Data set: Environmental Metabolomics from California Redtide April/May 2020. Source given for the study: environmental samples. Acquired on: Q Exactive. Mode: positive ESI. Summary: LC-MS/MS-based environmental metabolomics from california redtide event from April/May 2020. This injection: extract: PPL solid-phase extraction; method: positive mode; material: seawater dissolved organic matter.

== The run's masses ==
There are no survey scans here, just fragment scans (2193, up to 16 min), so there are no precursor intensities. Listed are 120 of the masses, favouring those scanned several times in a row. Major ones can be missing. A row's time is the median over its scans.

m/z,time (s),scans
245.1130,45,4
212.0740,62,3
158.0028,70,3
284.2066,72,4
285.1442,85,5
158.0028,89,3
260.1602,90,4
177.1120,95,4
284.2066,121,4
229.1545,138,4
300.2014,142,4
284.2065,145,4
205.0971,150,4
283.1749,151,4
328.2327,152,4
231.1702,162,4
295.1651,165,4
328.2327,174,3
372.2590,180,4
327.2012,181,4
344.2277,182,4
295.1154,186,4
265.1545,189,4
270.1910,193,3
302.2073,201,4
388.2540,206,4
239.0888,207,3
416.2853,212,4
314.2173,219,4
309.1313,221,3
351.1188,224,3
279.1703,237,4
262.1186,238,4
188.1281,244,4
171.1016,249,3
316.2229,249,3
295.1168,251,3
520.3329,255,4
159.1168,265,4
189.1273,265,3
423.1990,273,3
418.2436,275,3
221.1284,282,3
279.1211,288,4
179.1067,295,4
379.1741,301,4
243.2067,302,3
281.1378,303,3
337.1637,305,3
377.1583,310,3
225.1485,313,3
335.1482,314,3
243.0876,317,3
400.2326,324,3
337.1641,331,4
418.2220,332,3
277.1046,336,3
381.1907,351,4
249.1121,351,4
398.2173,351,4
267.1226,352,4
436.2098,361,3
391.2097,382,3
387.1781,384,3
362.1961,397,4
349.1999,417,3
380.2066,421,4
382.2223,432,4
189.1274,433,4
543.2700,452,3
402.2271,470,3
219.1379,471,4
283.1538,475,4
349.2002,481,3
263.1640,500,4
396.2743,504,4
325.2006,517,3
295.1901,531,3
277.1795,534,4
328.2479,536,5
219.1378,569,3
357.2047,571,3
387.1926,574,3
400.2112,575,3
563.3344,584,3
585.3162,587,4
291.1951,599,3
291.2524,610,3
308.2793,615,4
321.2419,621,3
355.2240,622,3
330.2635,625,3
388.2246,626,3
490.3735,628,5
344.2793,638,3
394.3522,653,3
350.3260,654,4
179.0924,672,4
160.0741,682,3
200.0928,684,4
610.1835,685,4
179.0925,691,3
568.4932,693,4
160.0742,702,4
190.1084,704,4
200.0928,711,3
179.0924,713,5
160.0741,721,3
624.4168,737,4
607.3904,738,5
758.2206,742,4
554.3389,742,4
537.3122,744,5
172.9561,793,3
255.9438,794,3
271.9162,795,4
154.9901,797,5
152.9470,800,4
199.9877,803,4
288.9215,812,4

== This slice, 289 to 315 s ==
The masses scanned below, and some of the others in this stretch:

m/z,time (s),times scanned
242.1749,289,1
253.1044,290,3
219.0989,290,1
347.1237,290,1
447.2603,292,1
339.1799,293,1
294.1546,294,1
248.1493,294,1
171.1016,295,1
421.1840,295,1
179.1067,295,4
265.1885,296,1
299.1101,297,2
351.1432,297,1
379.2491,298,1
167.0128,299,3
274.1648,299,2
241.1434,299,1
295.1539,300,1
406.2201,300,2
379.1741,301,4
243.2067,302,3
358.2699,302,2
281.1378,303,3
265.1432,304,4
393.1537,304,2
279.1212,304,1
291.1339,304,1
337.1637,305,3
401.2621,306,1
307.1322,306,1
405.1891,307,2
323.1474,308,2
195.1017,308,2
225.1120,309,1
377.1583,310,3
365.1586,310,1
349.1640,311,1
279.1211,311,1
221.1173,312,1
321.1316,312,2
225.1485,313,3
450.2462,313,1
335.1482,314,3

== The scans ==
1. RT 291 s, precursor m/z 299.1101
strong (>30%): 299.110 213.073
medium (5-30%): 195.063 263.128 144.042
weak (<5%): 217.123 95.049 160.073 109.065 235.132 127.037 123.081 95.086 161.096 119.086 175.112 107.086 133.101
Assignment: Likely formula C12H20O7 ([M+Na]+, ion C12H20NaO7+). Confidence 0.95.
Possible structures for C12H20O7 [M+Na]+ (probability): 3R-[3R-(3R-Hydroxybutyryloxy)-butyryloxy)buteric acid, CC(O)CC(=O)OC(C)CC(=O)OC(C)CC(=O)O: 0.49 | other: 0.51
Peak assignments: 299.110 = C12H20NaO7+ precursor | 213.073 = C8H14NaO5+ (C4H6O2 lost) | 195.063 = C8H12NaO4+ | 161.096 = C11H13O+ | 127.037 = C4H8NaO3+ | 123.081 = C8H11O+ | 119.086 = C9H11+ | 109.065 = C7H9O+ | 107.086 = C8H11+ | 95.086 = C7H11+ | 95.049 = C6H7O+

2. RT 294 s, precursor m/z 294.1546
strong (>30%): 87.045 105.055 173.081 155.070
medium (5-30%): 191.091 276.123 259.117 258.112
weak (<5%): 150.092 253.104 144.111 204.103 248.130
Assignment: Comes out with scan 1, and together they fit one molecule, C12H20O7, as [M+Na]+ there and [M+NH4]+ here. Tentatively 3R-[3R-(3R-Hydroxybutyryloxy)-butyryloxy)buteric acid, CC(O)CC(=O)OC(C)CC(=O)OC(C)CC(=O)O (C12H20O7, [M+NH4]+). Confidence 0.69.
Possible structures for C12H20O7 [M+NH4]+ (probability): 3R-[3R-(3R-Hydroxybutyryloxy)-butyryloxy)buteric acid, CC(O)CC(=O)OC(C)CC(=O)OC(C)CC(=O)O: 0.69 | other: 0.31
Peak assignments: 259.117 = C12H19O6+ (H2O + NH3 lost) | 191.091 = C8H15O5+ | 173.081 = C8H13O4+ | 155.070 = C8H11O3+ | 150.092 = C9H12NO+ | 105.055 = C4H9O3+ | 87.045 = C4H7O2+

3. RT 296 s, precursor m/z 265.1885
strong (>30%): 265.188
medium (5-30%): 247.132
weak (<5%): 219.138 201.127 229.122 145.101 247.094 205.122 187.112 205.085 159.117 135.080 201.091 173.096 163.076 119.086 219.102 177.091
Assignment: Composition C13H26N2NaO2+; not identified further. Another ion of the same compound would help confirm this.

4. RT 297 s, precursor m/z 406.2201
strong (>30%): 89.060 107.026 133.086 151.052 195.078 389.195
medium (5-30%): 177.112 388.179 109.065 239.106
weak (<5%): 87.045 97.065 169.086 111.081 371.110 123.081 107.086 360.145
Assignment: Tentatively OCCOCCOCCOCCOCCOCCOCCOCCCl (C16H33ClO8, [M+NH4]+). Confidence 0.67.
Possible structures for C16H33ClO8 [M+NH4]+ (probability): OCCOCCOCCOCCOCCOCCOCCOCCCl: 0.67 | other: 0.33
Peak assignments: 389.195 = C16H34ClO8+ (NH3 lost) | 195.078 = C8H16ClO3+ | 177.112 = C8H17O4+ | 169.086 = C9H13O3+ | 151.052 = C6H12ClO2+ | 111.081 = C7H11O+ | 109.065 = C7H9O+ | 107.026 = C4H8ClO+ | 97.065 = C6H9O+ | 89.060 = C4H9O2+ | 87.045 = C4H7O2+

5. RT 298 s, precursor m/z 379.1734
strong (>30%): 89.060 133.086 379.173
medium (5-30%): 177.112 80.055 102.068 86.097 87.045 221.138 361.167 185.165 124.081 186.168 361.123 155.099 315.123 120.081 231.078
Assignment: By mass alone: 120.081 C8H10N+, 89.060 C4H9O2+, 87.045 C4H7O2+, 86.097 C5H12N+. Possible markers: 89.060 (polyethylene glycol unit).

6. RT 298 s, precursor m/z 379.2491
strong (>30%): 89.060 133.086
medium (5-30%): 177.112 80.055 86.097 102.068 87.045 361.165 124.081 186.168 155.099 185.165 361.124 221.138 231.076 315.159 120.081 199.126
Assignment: By mass alone: 120.081 C8H10N+, 89.060 C4H9O2+, 87.045 C4H7O2+, 86.097 C5H12N+. Possible markers: 89.060 (polyethylene glycol unit).

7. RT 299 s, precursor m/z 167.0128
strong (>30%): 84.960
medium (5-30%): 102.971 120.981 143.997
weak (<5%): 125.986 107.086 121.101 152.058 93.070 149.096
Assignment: Reads as inorganic or metal-containing ion. Confidence 0.80.

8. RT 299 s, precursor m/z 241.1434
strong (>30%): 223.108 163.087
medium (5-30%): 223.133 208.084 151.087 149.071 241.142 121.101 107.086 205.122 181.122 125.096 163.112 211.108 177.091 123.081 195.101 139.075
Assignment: Likely formula C13H20O4 ([M+H]+, ion C13H21O4+). Much of the strong signal is not assigned to this ion.

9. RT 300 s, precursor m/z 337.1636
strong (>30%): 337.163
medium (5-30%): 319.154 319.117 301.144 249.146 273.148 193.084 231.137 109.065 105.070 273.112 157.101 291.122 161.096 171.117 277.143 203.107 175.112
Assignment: Precursor loses H2O to 319.154, 2 H2O to 301.144, CH2O2 + H2O to 273.148, C6H12O6 to 157.101. By mass alone: 171.117 C13H15+, 109.065 C7H9O+, 105.070 C8H9+.

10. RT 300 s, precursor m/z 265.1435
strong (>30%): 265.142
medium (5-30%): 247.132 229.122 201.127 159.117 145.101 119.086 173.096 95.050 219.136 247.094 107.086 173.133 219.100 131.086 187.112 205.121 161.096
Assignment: Precursor loses 2 H2O to 229.122, CH2O2 + H2O to 201.127, C6H10O4 to 119.086. By mass alone: 173.133 C13H17+, 159.117 C12H15+, 131.086 C10H11+, 119.086 C9H11+, 107.086 C8H11+, 95.050 C6H7O+.

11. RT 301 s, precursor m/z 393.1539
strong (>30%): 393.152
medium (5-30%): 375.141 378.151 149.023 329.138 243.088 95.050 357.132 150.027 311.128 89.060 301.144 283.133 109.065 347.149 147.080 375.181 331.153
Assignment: Precursor loses CH2O2 to 347.149. By mass alone: 109.065 C7H9O+, 95.050 C6H7O+, 89.060 C4H9O2+. Possible markers: 89.060 (polyethylene glycol unit).

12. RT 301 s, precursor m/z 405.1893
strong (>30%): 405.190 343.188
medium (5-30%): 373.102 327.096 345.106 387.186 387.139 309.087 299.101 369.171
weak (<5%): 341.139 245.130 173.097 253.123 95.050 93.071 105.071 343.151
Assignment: By mass alone: 105.071 C8H9+, 95.050 C6H7O+, 93.071 C7H9+.

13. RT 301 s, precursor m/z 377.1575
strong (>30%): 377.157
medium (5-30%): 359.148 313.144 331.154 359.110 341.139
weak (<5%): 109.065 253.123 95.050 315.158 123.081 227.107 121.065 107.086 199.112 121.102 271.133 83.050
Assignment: Precursor loses H2O to 359.148, CH2O2 to 331.154. By mass alone: 123.081 C8H11O+, 121.065 C8H9O+, 109.065 C7H9O+, 107.086 C8H11+, 95.050 C6H7O+, 83.050 C5H7O+.

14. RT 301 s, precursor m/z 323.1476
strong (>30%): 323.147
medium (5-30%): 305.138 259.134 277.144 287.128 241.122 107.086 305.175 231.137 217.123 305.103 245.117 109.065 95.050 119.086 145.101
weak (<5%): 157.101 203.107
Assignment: Precursor loses H2O to 305.138, 2 H2O to 287.128, CH2O2 to 277.144. Candidate ion formulas, none certain: C17H23O6+ 0.81. If right, neutral C17H22O6, [M+H]+. Assuming C17H23O6+: peaks explained: 305.138 C17H21O5+, 287.128 C17H19O4+, 277.144 C16H21O4+, 259.134 C16H19O3+, 241.122 C16H17O2+, 231.137 C15H19O2+, 217.123 C14H17O2+, 203.107 C13H15O2+, 157.101 C12H13+, 119.086 C9H11+, 109.065 C7H9O+, 107.086 C8H11+, 95.050 C6H7O+. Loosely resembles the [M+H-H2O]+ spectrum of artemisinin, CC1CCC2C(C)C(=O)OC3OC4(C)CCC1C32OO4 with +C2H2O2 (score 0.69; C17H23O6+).

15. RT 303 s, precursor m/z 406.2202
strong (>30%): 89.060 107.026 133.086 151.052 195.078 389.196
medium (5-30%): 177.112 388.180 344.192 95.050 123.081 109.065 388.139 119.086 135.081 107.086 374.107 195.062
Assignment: Tentatively OCCOCCOCCOCCOCCOCCOCCOCCCl (C16H33ClO8, [M+NH4]+). Confidence 0.65.
Possible structures for C16H33ClO8 [M+NH4]+ (probability): OCCOCCOCCOCCOCCOCCOCCOCCCl: 0.65 | other: 0.35
Peak assignments: 195.078 = C8H16ClO3+ | 177.112 = C8H17O4+ | 151.052 = C6H12ClO2+ | 123.081 = C8H11O+ | 119.086 = C9H11+ | 109.065 = C7H9O+ | 107.086 = C8H11+ | 107.026 = C4H8ClO+ | 95.050 = C6H7O+ | 89.060 = C4H9O2+

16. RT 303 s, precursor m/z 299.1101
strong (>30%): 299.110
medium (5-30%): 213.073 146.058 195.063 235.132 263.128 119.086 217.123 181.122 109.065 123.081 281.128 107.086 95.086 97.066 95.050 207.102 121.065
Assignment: Elutes with scan 2, and together they fit one molecule, C12H20O7, as [M+NH4]+ there and [M+Na]+ here. The ion is then C12H20NaO7+.
Peak assignments: 299.110 = C12H20NaO7+ precursor | 213.073 = C8H14NaO5+ (C4H6O2 lost) | 207.102 = C12H15O3+ | 195.063 = C8H12NaO4+ | 181.122 = C11H17O2+ | 123.081 = C8H11O+ | 121.065 = C8H9O+ | 119.086 = C9H11+ | 109.065 = C7H9O+ | 107.086 = C8H11+ | 97.066 = C6H9O+ | 95.086 = C7H11+ | 95.050 = C6H7O+

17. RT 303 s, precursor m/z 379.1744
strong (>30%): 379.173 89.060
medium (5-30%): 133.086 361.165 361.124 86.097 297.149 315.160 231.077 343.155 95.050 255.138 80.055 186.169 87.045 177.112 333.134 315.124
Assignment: Precursor loses H2O to 361.165, 2 H2O to 343.155, C2H6O to 333.134, CH2O2 + H2O to 315.160. By mass alone: 95.050 C6H7O+, 89.060 C4H9O2+, 87.045 C4H7O2+, 86.097 C5H12N+. Possible markers: 89.060 (polyethylene glycol unit), 86.097 (leucine or isoleucine immonium).

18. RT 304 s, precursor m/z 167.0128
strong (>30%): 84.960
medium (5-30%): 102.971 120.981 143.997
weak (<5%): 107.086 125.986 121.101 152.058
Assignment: Reads as inorganic or metal-containing ion. Confidence 0.80.

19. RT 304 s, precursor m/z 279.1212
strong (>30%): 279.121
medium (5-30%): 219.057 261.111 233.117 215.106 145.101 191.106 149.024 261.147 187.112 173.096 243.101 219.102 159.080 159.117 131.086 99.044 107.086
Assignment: Ion formula probably C13H20NaO5+. Another ion of the same compound would help confirm this. Confidence 0.72.
Peak assignments: 279.121 = C13H20NaO5+ precursor | 261.111 = C13H18NaO4+ (H2O lost) | 219.102 = C13H15O3+ | 187.112 = C13H15O+ | 173.096 = C12H13O+ | 159.117 = C12H15+ | 159.080 = C11H11O+ | 149.024 = C8H5O3+ | 131.086 = C10H11+ | 107.086 = C8H11+ | 99.044 = C5H7O2+

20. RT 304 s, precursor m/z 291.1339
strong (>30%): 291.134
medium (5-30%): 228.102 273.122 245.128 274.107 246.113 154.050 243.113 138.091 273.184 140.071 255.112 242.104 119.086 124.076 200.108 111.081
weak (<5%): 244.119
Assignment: Likely formula C15H18N2O4 ([M+H]+, ion C15H19N2O4+). Confidence 0.76.
Peak assignments: 291.134 = C15H19N2O4+ precursor | 274.107 = C15H16NO4+ (NH3 lost) | 246.113 = C14H16NO3+ (CH3NO lost) | 245.128 = C14H17N2O2+ (CH2O2 lost) | 243.113 = C14H15N2O2+ (CH4O2 lost) | 242.104 = C14H14N2O2+• | 228.102 = C14H14NO2+ (CH5NO2 lost) | 200.108 = C13H14NO+ (C2H5NO3 lost) | 154.050 = C7H8NO3+ | 140.071 = C7H10NO2+ | 138.091 = C8H12NO+ | 124.076 = C7H10NO+ | 119.086 = C9H11+ | 111.081 = C7H11O+

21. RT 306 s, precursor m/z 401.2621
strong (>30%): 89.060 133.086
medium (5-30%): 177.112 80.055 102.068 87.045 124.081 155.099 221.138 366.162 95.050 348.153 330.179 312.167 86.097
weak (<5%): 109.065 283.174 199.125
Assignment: By mass alone: 95.050 C6H7O+, 89.060 C4H9O2+, 87.045 C4H7O2+, 86.097 C5H12N+. Possible markers: 89.060 (polyethylene glycol unit).

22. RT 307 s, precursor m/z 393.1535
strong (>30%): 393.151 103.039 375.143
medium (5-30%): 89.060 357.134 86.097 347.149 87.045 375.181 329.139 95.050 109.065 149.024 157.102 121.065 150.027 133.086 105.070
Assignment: Precursor loses H2O to 375.143, 2 H2O to 357.134, CH2O2 to 347.149, CH2O2 + H2O to 329.139. By mass alone: 157.102 C12H13+, 121.065 C8H9O+, 109.065 C7H9O+, 105.070 C8H9+, 103.039 C4H7O3+, 95.050 C6H7O+, 89.060 C4H9O2+, 87.045 C4H7O2+, 86.097 C5H12N+. Possible markers: 89.060 (polyethylene glycol unit), 86.097 (leucine or isoleucine immonium).

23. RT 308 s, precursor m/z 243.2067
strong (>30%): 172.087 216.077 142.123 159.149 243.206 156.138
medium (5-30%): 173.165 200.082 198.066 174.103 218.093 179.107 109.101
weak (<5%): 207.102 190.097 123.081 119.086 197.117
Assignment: Likely formula C13H26N2O2 ([M+H]+, ion C13H27N2O2+).

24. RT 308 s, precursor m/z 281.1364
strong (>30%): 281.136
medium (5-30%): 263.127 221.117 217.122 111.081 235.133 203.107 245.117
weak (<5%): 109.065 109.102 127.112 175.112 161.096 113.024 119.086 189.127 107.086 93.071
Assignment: Ion formula probably C13H22NaO5+. Another ion of the same compound would help confirm this. Confidence 0.84.
Peak assignments: 281.136 = C13H22NaO5+ precursor | 221.117 = C13H17O3+ | 203.107 = C13H15O2+ | 189.127 = C13H17O+ | 175.112 = C12H15O+ | 161.096 = C11H13O+ | 127.112 = C8H15O+ | 119.086 = C9H11+ | 113.024 = C5H5O3+ | 111.081 = C7H11O+ | 109.102 = C8H13+ | 109.065 = C7H9O+ | 107.086 = C8H11+ | 93.071 = C7H9+

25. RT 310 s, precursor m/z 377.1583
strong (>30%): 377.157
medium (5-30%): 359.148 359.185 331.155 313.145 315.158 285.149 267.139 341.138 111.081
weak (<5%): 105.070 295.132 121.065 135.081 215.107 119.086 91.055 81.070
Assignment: Precursor loses H2O to 359.148, 2 H2O to 341.138, C6H10O5 to 215.107. By mass alone: 121.065 C8H9O+, 119.086 C9H11+, 111.081 C7H11O+, 105.070 C8H9+, 91.055 C7H7+, 81.070 C6H9+. Possible markers: 91.055 (benzyl or tropylium).

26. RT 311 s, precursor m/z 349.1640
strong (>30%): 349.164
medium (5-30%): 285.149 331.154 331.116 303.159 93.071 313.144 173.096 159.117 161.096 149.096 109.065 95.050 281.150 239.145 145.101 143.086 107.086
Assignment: Likely formula C19H24O6 ([M+H]+, ion C19H25O6+). Confidence 0.82.
Peak assignments: 349.164 = C19H25O6+ precursor | 331.154 = C19H23O5+ (H2O lost) | 313.144 = C19H21O4+ (2 H2O lost) | 303.159 = C18H23O4+ (CH2O2 lost) | 285.149 = C18H21O3+ (CH2O2 + H2O lost) | 173.096 = C12H13O+ | 161.096 = C11H13O+ | 159.117 = C12H15+ | 149.096 = C10H13O+ | 143.086 = C11H11+ | 109.065 = C7H9O+ | 107.086 = C8H11+ | 95.050 = C6H7O+ | 93.071 = C7H9+

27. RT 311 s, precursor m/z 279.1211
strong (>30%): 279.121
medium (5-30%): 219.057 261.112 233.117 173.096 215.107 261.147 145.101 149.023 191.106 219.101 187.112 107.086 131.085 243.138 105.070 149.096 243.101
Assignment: Ion formula probably C13H20NaO5+. Another ion of the same compound would help confirm this. Confidence 0.87.
Peak assignments: 279.121 = C13H20NaO5+ precursor | 219.101 = C13H15O3+ | 191.106 = C12H15O2+ | 187.112 = C13H15O+ | 173.096 = C12H13O+ | 149.096 = C10H13O+ | 149.023 = C8H5O3+ | 131.085 = C10H11+ | 107.086 = C8H11+ | 105.070 = C8H9+

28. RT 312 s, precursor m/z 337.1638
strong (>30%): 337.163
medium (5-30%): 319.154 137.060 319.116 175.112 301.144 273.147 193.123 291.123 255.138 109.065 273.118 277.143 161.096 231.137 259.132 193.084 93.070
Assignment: Precursor loses H2O to 319.154, 2 H2O to 301.144, CH2O2 + H2O to 273.147, C6H10O5 to 175.112. By mass alone: 109.065 C7H9O+, 93.070 C7H9+.

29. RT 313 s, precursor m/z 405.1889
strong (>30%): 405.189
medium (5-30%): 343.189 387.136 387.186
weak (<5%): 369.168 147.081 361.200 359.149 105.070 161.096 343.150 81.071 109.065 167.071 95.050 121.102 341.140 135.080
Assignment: Ion formula probably C20H30NaO7+. This scan alone may not settle the call. Confidence 0.71.
Peak assignments: 405.189 = C20H30NaO7+ precursor | 361.200 = C19H30NaO5+ (CO2 lost) | 343.189 = C19H28NaO4+ (CH2O3 lost) | 167.071 = C9H11O3+ | 161.096 = C11H13O+ | 147.081 = C10H11O+ | 109.065 = C7H9O+ | 105.070 = C8H9+ | 95.050 = C6H7O+ | 81.071 = C6H9+

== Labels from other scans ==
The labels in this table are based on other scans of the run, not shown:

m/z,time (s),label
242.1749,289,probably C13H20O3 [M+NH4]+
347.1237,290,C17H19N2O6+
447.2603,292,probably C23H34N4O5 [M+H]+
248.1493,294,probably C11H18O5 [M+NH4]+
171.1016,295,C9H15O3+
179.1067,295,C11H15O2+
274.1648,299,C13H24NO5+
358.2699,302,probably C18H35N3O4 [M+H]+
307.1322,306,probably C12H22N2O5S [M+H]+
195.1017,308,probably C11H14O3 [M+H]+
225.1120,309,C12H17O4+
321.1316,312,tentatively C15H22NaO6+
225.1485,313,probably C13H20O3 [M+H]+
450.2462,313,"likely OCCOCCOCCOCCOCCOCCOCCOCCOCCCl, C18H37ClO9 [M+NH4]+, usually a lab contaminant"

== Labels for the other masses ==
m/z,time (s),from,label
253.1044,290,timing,probably [M+Na]+ of the molecule that gives 248.1493 (C11H18O5)
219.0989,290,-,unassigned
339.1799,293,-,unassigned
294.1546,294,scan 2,"tentatively 3R-[3R-(3R-Hydroxybutyryloxy)-butyryloxy)buteric acid, C12H20O7 [M+NH4]+"
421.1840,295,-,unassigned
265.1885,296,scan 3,probably C13H26N2NaO2+
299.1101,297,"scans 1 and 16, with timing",probably [M+Na]+ of the molecule that gives 294.1546 (C12H20O7)
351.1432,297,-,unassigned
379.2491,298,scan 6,unassigned
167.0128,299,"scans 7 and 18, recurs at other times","probably an inorganic or metal-containing ion (perhaps background, or a peak's tail)"
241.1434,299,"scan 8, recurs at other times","probably C13H20O4 [M+H]+ (the spectrum may be mixed) (perhaps background, or a peak's tail)"
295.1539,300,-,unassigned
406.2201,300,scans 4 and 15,"tentatively OCCOCCOCCOCCOCCOCCOCCOCCCl, C16H33ClO8 [M+NH4]+, usually a lab contaminant"
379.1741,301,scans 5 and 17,unassigned
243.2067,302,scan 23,probably C13H26N2O2 [M+H]+
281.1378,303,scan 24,tentatively C13H22NaO5+
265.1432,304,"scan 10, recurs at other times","unassigned (perhaps background, or a peak's tail)"
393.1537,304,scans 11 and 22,unassigned
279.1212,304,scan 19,tentatively C13H20NaO5+
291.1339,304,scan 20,probably C15H18N2O4 [M+H]+
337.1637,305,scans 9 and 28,unassigned
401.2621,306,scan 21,unassigned
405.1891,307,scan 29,tentatively C20H30NaO7+
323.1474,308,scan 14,unassigned
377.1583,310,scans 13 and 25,unassigned
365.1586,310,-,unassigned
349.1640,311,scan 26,probably C19H24O6 [M+H]+
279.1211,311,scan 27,tentatively C13H20NaO5+
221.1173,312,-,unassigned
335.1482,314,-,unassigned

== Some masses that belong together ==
- At 294 s, 2 masses probably come from one molecule, tentatively 3R-[3R-(3R-Hydroxybutyryloxy)-butyryloxy)buteric acid (C12H20O7): 294.1546 [M+NH4]+ and 299.1101 [M+Na]+.
- At 294 s, 2 masses probably come from one molecule, C11H18O5: 248.1493 [M+NH4]+ and 253.1044 [M+Na]+.